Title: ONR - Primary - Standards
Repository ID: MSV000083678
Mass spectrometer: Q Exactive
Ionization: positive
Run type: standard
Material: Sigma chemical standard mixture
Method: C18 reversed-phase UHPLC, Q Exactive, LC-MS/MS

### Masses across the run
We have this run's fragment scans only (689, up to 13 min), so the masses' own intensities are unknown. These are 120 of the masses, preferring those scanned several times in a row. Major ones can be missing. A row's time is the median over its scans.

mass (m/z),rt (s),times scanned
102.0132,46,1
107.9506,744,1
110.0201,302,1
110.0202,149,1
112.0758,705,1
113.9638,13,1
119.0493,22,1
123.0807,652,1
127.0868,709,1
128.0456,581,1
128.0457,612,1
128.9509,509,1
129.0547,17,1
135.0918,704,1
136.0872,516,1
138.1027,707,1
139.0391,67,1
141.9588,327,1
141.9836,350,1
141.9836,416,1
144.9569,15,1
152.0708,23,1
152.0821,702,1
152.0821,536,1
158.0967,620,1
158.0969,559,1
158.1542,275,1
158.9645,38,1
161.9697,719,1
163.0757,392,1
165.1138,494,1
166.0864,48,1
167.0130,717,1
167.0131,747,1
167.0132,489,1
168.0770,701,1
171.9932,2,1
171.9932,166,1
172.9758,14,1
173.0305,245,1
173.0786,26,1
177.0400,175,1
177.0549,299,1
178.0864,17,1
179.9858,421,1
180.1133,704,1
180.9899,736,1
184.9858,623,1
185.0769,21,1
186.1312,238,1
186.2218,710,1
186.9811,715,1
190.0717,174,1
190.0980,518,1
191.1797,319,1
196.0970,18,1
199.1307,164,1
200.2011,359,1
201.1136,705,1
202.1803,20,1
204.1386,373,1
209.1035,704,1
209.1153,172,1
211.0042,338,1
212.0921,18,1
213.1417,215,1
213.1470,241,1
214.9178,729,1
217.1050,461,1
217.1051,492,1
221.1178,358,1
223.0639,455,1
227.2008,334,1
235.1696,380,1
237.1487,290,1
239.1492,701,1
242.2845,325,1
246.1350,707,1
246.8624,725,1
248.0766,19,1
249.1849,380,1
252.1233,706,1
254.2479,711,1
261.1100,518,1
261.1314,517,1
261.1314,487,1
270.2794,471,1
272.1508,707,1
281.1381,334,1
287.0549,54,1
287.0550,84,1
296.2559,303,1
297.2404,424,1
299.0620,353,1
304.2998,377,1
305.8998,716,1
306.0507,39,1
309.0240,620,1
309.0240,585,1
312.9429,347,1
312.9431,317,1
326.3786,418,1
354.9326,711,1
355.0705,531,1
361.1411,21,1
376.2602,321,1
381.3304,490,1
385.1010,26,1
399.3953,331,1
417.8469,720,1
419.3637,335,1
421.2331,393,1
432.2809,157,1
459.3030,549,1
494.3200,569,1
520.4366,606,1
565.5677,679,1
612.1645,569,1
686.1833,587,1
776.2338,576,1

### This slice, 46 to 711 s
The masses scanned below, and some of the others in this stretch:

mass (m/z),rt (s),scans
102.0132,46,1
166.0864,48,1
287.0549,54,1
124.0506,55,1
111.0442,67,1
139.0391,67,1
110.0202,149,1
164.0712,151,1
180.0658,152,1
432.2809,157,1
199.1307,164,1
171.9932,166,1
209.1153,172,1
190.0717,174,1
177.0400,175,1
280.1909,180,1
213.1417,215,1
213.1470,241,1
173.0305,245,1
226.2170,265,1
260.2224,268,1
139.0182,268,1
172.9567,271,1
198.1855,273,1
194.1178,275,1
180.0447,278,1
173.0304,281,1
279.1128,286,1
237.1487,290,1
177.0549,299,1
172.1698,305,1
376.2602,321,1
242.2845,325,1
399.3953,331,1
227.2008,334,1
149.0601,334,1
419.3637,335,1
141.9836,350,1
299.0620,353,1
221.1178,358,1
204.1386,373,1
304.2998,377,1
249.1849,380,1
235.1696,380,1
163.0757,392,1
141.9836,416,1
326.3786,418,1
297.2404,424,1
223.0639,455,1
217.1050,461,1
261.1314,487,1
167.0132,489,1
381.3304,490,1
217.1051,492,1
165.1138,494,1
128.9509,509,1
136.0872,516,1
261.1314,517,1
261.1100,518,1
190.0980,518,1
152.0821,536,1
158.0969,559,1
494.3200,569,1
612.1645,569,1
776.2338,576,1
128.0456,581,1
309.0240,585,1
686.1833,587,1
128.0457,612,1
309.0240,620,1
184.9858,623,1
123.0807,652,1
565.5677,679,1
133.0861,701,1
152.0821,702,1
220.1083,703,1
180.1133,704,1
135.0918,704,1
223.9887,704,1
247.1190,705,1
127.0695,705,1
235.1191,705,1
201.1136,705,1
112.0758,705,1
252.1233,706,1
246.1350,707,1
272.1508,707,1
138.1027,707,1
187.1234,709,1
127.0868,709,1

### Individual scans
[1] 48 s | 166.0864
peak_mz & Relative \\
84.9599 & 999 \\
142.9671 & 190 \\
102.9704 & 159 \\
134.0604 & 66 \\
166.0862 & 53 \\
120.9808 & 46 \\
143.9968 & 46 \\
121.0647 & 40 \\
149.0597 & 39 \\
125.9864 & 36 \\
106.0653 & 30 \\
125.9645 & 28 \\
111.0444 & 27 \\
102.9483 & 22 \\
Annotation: Composition C9H12NO2+; not identified further. Much of the strong signal is not assigned to this ion.

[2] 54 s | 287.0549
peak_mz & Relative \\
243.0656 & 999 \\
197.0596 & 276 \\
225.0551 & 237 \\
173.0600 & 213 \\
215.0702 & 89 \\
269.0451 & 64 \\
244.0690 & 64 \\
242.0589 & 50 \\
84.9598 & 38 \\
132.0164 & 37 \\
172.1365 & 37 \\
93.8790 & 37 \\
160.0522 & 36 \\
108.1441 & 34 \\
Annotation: Composition C15H11O6+; not identified further.
Assigned peaks:
  173.0600 = C11H9O2+
  197.0596 = C13H9O2+ (loss of C2H2O4)
  215.0702 = C13H11O3+ (loss of C2O3)
  225.0551 = C14H9O3+ (loss of CH2O3)
  243.0656 = C14H11O4+ (loss of CO2)
  269.0451 = C15H9O5+ (loss of H2O)

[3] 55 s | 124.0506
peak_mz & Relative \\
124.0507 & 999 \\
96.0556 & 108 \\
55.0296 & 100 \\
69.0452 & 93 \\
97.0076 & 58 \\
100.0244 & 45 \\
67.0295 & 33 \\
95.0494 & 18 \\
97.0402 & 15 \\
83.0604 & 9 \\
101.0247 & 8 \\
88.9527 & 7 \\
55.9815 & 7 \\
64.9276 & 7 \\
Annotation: C5H6N3O+; most likely C5H5N3O as [M+H]+. No structure assigned.
Assigned peaks:
  55.0296 = C2H3N2+ (loss of C3H3NO)
  67.0295 = C3H3N2+ (loss of C2H3NO)
  69.0452 = C3H5N2+ (loss of C2HNO)
  96.0556 = C4H6N3+ (loss of CO)
  97.0402 = C4H5N2O+ (loss of HCN)
  124.0507 = C5H6N3O+ (precursor)

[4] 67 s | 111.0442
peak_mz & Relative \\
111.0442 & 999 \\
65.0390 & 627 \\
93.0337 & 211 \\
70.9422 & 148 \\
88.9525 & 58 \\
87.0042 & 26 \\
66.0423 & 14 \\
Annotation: Composition C6H7O2+; not identified further. May be an in-source fragment.
Assigned peaks:
  65.0390 = C5H5+ (loss of CH2O2)
  93.0337 = C6H5O+ (loss of H2O)
  111.0442 = C6H7O2+ (precursor)

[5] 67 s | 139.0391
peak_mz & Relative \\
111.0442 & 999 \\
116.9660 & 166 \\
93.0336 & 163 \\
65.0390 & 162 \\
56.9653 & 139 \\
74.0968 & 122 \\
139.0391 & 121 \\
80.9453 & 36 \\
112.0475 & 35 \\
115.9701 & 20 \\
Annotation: Composition C7H7O3+; not identified further.
Assigned peaks:
  65.0390 = C5H5+ (loss of C2H2O3)
  93.0336 = C6H5O+ (loss of CH2O2)
  111.0442 = C6H7O2+ (loss of CO)
  139.0391 = C7H7O3+ (precursor)
Chance of each structure for C7H6O3 [M+H]+:
  3,6-dihydroxycyclohepta-2,4,6-trien-1-one, O=c1cc(O)ccc(O)c1 (18%)
  O=c1ccc(O)ccc1O (in silico) (5%)
  not listed (77%)

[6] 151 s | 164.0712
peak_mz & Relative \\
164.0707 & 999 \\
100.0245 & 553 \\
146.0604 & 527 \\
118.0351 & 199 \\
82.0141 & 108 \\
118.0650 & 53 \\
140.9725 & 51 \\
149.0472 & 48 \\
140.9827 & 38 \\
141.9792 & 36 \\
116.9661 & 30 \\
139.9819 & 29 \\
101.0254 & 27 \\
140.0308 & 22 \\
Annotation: C9H10NO2+; most likely C9H9NO2 as [M+H]+. No structure assigned.

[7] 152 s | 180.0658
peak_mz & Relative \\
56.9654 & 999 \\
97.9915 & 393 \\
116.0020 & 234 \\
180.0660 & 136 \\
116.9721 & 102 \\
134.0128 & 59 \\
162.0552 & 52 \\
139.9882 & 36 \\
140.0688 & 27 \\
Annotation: Reads as calcium adduct ion (CaC3H14N3O3+).

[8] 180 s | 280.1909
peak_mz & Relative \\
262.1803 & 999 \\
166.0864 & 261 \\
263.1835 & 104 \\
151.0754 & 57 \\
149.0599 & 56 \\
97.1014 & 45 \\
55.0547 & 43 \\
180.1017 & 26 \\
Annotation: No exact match. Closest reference: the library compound, CCC=CCCCNCC(O)c1ccccc1 ([M+H]+ 234.1852), shifted by +46.0055 (+CH2O2). Formula C16H25NO3, [M+H]+. Treat the relationship as a lead only.
Assigned peaks:
  55.0547 = C4H7+
  97.1014 = C7H13+
  151.0754 = C9H11O2+
  166.0864 = C9H12NO2+
  180.1017 = C10H14NO2+
  262.1803 = C16H24NO2+ (loss of H2O)

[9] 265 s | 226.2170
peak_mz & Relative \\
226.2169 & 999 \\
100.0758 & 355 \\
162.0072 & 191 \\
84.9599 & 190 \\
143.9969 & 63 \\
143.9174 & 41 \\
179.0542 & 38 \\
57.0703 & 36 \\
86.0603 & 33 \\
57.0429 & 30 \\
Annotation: Composition C14H28NO+; not identified further. This ion alone may not settle the call.

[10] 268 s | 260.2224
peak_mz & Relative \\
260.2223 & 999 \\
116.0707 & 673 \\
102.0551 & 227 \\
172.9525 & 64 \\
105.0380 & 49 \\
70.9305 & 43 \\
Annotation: C14H30NO3+; most likely C14H29NO3 as [M+H]+. No structure assigned.
Assigned peaks:
  102.0551 = C4H8NO2+
  116.0707 = C5H10NO2+
  260.2223 = C14H30NO3+ (precursor)

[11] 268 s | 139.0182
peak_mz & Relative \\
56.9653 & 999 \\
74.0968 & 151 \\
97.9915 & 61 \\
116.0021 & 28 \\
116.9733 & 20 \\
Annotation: Reads as inorganic or metal-containing ion.

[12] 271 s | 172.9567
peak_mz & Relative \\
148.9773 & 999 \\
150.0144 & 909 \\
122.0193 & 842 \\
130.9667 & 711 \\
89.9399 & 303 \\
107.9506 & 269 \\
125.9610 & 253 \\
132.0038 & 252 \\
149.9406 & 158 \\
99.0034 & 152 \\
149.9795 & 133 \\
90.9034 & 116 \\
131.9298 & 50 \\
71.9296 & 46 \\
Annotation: Reads as inorganic or metal-containing ion.

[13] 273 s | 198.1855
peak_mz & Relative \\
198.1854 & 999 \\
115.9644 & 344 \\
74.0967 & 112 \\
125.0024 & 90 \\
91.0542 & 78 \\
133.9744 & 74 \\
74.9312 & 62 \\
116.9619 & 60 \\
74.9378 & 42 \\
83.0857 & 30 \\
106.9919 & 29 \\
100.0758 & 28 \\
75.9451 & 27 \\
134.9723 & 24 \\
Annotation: Ion formula probably C12H24NO+. This scan alone may not settle the call.

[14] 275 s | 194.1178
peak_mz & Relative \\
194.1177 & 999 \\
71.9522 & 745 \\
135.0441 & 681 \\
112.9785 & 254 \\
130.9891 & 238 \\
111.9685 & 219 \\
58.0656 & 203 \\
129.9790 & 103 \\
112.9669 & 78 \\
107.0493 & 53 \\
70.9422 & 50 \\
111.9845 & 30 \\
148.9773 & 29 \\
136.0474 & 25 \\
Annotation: C11H16NO2+; most likely C11H16NO2 as [M]+. No structure assigned.

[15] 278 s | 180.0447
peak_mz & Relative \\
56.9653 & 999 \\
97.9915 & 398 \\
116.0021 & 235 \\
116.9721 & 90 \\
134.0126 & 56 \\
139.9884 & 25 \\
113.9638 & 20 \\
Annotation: Reads as calcium adduct ion (CaC6H10N3O+).

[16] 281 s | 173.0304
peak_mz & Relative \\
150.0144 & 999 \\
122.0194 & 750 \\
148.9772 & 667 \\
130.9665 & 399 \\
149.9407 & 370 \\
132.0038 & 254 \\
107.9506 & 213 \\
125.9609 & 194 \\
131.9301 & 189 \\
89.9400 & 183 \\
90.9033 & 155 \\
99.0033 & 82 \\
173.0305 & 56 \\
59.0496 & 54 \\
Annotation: Reads as inorganic or metal-containing ion.

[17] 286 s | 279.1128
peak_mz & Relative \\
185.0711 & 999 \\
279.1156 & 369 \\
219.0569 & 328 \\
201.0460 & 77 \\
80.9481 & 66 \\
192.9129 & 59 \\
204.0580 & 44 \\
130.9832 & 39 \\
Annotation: Tentative formulas, best first: C9H19N4O4S+, score 0.22. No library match.

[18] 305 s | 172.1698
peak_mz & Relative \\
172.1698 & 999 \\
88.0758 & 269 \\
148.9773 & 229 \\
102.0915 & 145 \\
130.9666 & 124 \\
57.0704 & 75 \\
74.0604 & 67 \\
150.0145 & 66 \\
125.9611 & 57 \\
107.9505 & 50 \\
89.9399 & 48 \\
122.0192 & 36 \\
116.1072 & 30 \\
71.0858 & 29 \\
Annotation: C10H22NO+; most likely C10H21NO as [M+H]+. No structure assigned.
Assigned peaks:
  57.0704 = C4H9+
  71.0858 = C5H11+
  74.0604 = C3H8NO+ (loss of C7H14)
  88.0758 = C4H10NO+ (loss of C6H12)
  102.0915 = C5H12NO+ (loss of C5H10)
  116.1072 = C6H14NO+ (loss of C4H8)
  172.1698 = C10H22NO+ (precursor)
Chance of each structure for C10H21NO [M+H]+:
  Decanamide, CCCCCCCCCC(N)=O (48%)
  not listed (52%)

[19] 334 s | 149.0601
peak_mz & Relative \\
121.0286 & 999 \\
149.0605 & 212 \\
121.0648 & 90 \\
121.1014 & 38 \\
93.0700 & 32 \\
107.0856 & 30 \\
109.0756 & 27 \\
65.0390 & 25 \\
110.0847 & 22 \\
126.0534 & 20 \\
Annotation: Composition C9H9O2+; not identified further.
Assigned peaks:
  121.0286 = C7H5O2+ (loss of C2H4)
  121.0648 = C8H9O+ (loss of CO)
  149.0605 = C9H9O2+ (precursor)

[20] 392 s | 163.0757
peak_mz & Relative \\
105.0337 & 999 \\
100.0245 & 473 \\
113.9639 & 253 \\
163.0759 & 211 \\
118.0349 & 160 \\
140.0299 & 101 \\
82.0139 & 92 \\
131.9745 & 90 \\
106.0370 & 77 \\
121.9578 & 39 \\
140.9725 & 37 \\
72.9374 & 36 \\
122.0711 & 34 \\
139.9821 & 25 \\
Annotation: Composition C10H11O2+; not identified further.
Assigned peaks:
  105.0337 = C7H5O+ (loss of C3H6O)
  163.0759 = C10H11O2+ (precursor)

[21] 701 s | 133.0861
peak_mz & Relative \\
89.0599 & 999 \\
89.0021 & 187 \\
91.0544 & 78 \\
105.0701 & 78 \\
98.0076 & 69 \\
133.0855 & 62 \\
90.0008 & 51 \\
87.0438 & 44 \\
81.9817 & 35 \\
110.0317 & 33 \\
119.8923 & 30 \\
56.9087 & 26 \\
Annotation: Composition C6H13O3+; not identified further. May be an in-source fragment.
Assigned peaks:
  87.0438 = C4H7O2+ (loss of C2H6O)
  89.0599 = C4H9O2+ (loss of C2H4O)
  133.0855 = C6H13O3+ (precursor)

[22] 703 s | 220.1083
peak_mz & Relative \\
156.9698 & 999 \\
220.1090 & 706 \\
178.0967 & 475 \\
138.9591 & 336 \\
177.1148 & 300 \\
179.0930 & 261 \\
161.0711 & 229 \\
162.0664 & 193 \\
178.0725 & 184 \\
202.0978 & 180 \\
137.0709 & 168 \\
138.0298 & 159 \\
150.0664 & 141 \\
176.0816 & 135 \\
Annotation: Ion formula probably C11H14N3O2+. This spectrum alone may not be enough to confirm it.

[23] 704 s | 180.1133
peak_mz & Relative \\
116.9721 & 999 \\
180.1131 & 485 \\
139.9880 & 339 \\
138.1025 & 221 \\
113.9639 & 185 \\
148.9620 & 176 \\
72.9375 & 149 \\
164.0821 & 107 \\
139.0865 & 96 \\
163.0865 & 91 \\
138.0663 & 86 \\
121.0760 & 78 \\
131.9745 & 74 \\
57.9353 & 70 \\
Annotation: Ion formula probably C9H14N3O+. This ion alone may not settle the call. Much of the strong signal is not assigned to this ion.

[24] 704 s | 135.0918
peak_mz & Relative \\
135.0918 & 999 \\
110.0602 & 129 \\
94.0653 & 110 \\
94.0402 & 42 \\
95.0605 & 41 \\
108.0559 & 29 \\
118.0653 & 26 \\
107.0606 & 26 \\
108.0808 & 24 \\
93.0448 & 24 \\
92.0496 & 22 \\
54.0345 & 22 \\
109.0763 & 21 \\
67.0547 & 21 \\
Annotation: Composition C8H11N2+; not identified further.
Assigned peaks:
  54.0345 = C3H4N+ (loss of C5H7N)
  67.0547 = C5H7+ (loss of C3H4N2)
  92.0496 = C6H6N+ (loss of C2H5N)
  93.0448 = C5H5N2+ (loss of C3H6)
  94.0653 = C6H8N+ (loss of C2H3N)
  95.0605 = C5H7N2+ (loss of C3H4)
  107.0606 = C6H7N2+ (loss of C2H4)
  108.0808 = C7H10N+ (loss of HCN)
  109.0763 = C6H9N2+ (loss of C2H2)
  118.0653 = C8H8N+ (loss of NH3)
  135.0918 = C8H11N2+ (precursor)

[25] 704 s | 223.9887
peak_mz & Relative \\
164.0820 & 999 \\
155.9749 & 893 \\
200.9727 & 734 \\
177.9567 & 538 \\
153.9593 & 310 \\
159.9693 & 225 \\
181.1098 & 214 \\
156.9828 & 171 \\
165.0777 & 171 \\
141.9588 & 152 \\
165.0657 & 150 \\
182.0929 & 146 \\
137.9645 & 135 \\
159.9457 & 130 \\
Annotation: Reads as inorganic or metal-containing ion.

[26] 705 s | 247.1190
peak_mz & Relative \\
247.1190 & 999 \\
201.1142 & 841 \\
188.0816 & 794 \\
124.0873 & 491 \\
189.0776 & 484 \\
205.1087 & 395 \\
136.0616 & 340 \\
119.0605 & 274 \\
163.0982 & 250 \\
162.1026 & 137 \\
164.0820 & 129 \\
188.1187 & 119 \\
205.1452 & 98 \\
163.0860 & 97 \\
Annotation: Composition C12H15N4O2+; not identified further.
Assigned peaks:
  119.0605 = C7H7N2+
  124.0873 = C6H10N3+
  162.1026 = C9H12N3+ (loss of C3H3NO2)
  163.0860 = C9H11N2O+ (loss of C3H4N2O)
  163.0982 = C8H11N4+ (loss of C4H4O2)
  164.0820 = C8H10N3O+ (loss of C4H5NO)
  188.0816 = C10H10N3O+ (loss of C2H5NO)
  188.1187 = C11H14N3+ (loss of CHNO2)
  189.0776 = C9H9N4O+ (loss of C3H6O)
  201.1142 = C11H13N4+ (loss of CH2O2)
  205.1087 = C10H13N4O+ (loss of C2H2O)
  247.1190 = C12H15N4O2+ (precursor)

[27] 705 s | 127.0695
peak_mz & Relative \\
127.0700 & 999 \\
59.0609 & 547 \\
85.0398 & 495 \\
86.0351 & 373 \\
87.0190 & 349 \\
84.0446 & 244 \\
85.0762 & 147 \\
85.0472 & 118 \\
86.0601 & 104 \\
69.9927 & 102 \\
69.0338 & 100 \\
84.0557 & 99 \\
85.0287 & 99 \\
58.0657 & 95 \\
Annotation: No confident formula. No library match.

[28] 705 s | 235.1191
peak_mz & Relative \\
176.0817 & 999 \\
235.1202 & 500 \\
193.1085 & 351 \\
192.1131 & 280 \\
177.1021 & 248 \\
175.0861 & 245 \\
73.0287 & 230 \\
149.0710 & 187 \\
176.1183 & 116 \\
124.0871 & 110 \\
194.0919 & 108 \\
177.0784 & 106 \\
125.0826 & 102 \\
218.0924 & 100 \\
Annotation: Ion formula probably C11H15N4O2+.
Assigned peaks:
  73.0287 = C3H5O2+
  124.0871 = C6H10N3+
  125.0826 = C5H9N4+
  149.0710 = C8H9N2O+ (loss of C3H6N2O)
  175.0861 = C10H11N2O+ (loss of CH4N2O)
  176.0817 = C9H10N3O+ (loss of C2H5NO)
  176.1183 = C10H14N3+ (loss of CHNO2)
  177.0784 = C10H11NO2+•
  177.1021 = C10H13N2O+ (loss of CH2N2O)
  192.1131 = C10H14N3O+ (loss of HNCO)
  193.1085 = C9H13N4O+ (loss of C2H2O)
  194.0919 = C9H12N3O2+ (loss of C2H3N)
  218.0924 = C11H12N3O2+ (loss of NH3)
  235.1202 = C11H15N4O2+ (precursor)

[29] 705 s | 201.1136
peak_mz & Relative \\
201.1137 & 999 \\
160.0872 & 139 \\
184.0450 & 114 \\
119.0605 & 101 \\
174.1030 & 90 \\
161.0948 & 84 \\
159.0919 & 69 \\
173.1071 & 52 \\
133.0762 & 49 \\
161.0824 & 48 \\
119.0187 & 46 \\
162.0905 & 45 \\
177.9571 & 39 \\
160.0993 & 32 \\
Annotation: Ion formula probably C11H13N4+. This spectrum alone may not be enough to confirm it.
Assigned peaks:
  119.0605 = C7H7N2+ (loss of C4H6N2)
  133.0762 = C8H9N2+ (loss of C3H4N2)
  159.0919 = C10H11N2+ (loss of CH2N2)
  160.0872 = C9H10N3+ (loss of C2H3N)
  160.0993 = C10H12N2+•
  161.0824 = C8H9N4+ (loss of C3H4)
  161.0948 = C9H11N3+•
  162.0905 = C8H10N4+•
  174.1030 = C10H12N3+ (loss of HCN)
  201.1137 = C11H13N4+ (precursor)

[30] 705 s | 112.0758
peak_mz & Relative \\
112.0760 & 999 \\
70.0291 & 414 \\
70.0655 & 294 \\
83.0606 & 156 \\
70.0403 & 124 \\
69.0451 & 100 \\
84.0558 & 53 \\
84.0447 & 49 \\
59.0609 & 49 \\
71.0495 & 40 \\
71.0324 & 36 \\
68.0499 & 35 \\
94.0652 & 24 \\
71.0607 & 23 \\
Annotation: C6H10NO+; most likely C6H9NO as [M+H]+. No structure assigned.
Assigned peaks:
  68.0499 = C4H6N+ (loss of C2H4O)
  70.0291 = C3H4NO+ (loss of C3H6)
  70.0655 = C4H8N+ (loss of C2H2O)
  71.0495 = C4H7O+ (loss of C2H3N)
  84.0447 = C4H6NO+ (loss of C2H4)
  94.0652 = C6H8N+ (loss of H2O)
  112.0760 = C6H10NO+ (precursor)

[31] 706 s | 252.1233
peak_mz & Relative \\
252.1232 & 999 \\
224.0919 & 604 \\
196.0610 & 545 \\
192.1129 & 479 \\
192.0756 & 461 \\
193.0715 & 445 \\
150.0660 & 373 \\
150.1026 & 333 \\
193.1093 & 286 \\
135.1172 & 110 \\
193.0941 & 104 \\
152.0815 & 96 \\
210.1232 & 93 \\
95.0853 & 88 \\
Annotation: Ion formula probably C12H15N5Na+. This ion alone may not settle the call.

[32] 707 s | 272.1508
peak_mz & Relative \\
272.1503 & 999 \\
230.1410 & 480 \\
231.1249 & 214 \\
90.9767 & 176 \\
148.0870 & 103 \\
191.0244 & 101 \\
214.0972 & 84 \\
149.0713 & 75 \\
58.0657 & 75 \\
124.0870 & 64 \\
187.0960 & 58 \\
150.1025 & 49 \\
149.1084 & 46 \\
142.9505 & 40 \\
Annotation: Ion formula probably C14H18N5O+. This ion alone may not settle the call.
Assigned peaks:
  58.0657 = C3H8N+
  124.0870 = C6H10N3+
  148.0870 = C8H10N3+
  149.0713 = C8H9N2O+
  149.1084 = C9H13N2+
  150.1025 = C8H12N3+
  214.0972 = C12H12N3O+ (loss of C2H6N2)
  230.1410 = C12H16N5+ (loss of C2H2O)
  231.1249 = C12H15N4O+ (loss of C2H3N)
  272.1503 = C14H18N5O+ (precursor)

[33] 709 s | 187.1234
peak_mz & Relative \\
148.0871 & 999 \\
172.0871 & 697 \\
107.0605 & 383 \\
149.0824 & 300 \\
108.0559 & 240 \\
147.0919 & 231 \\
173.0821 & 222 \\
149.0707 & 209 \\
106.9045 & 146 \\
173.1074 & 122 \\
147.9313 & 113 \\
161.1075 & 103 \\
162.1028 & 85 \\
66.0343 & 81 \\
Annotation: No confident formula. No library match.

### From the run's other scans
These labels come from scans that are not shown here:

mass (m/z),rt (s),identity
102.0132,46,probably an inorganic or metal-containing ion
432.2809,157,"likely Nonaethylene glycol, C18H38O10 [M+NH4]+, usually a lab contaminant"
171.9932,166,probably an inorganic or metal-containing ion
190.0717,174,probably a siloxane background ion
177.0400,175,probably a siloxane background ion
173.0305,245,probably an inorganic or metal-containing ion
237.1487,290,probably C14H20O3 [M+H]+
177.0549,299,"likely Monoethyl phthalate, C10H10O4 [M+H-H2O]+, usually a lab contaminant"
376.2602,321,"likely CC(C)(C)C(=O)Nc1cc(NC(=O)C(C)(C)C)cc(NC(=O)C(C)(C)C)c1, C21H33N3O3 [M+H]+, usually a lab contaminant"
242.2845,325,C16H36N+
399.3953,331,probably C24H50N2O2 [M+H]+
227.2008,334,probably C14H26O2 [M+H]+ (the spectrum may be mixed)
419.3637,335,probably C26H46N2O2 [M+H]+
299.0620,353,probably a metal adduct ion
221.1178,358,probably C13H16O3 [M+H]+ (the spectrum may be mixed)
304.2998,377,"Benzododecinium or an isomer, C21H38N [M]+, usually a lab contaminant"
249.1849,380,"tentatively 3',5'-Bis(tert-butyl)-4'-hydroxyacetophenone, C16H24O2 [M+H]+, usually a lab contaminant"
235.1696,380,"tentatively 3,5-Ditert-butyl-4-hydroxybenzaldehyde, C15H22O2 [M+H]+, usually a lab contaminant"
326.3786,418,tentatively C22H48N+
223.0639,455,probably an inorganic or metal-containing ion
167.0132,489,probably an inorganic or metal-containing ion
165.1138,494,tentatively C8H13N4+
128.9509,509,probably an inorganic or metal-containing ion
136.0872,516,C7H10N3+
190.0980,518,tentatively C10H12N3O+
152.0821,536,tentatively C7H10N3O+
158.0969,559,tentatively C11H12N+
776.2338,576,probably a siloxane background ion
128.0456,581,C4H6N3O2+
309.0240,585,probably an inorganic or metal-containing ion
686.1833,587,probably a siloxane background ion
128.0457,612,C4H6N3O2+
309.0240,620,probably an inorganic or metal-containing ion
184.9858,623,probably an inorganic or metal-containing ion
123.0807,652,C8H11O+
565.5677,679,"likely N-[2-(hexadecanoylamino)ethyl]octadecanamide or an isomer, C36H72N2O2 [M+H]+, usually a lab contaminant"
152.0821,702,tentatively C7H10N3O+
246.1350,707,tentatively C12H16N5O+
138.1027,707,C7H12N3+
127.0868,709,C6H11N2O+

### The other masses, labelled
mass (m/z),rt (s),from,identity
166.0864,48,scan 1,probably C9H12NO2+ (the spectrum may be mixed)
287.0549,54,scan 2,C15H11O6+
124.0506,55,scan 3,probably C5H5N3O [M+H]+
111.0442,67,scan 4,C6H7O2+
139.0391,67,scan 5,C7H7O3+
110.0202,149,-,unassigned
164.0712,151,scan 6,probably C9H9NO2 [M+H]+
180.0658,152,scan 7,probably a calcium adduct ion
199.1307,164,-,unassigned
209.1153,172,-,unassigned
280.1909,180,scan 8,probably C16H25NO3 [M+H]+
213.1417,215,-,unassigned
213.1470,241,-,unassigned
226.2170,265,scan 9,probably C14H28NO+
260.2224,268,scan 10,probably C14H29NO3 [M+H]+
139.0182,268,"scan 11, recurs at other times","probably an inorganic or metal-containing ion (perhaps background, or a peak's tail)"
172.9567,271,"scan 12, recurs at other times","probably an inorganic or metal-containing ion (perhaps background, or a peak's tail)"
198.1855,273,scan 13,tentatively C12H24NO+
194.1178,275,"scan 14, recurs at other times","probably C11H16NO2 [M]+ (perhaps background, or a peak's tail)"
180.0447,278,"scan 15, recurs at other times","probably a calcium adduct ion (perhaps background, or a peak's tail)"
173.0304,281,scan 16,probably an inorganic or metal-containing ion
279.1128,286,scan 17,unassigned
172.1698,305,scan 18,probably C10H21NO [M+H]+
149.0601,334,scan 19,C9H9O2+
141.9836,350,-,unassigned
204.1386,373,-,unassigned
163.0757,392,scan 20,C10H11O2+
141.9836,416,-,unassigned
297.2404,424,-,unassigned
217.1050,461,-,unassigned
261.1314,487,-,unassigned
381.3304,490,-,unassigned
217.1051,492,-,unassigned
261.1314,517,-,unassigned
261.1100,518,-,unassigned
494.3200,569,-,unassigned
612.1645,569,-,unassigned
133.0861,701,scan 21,C6H13O3+
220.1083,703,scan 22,tentatively C11H14N3O2+
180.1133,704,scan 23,tentatively C9H14N3O+ (the spectrum may be mixed)
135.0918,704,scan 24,C8H11N2+
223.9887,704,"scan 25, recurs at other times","probably an inorganic or metal-containing ion (perhaps background, or a peak's tail)"
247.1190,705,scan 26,C12H15N4O2+
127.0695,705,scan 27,unassigned
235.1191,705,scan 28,tentatively C11H15N4O2+
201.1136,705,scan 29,tentatively C11H13N4+
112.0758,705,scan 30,probably C6H9NO [M+H]+
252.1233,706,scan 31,tentatively C12H15N5Na+
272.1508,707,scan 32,tentatively C14H18N5O+
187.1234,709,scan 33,unassigned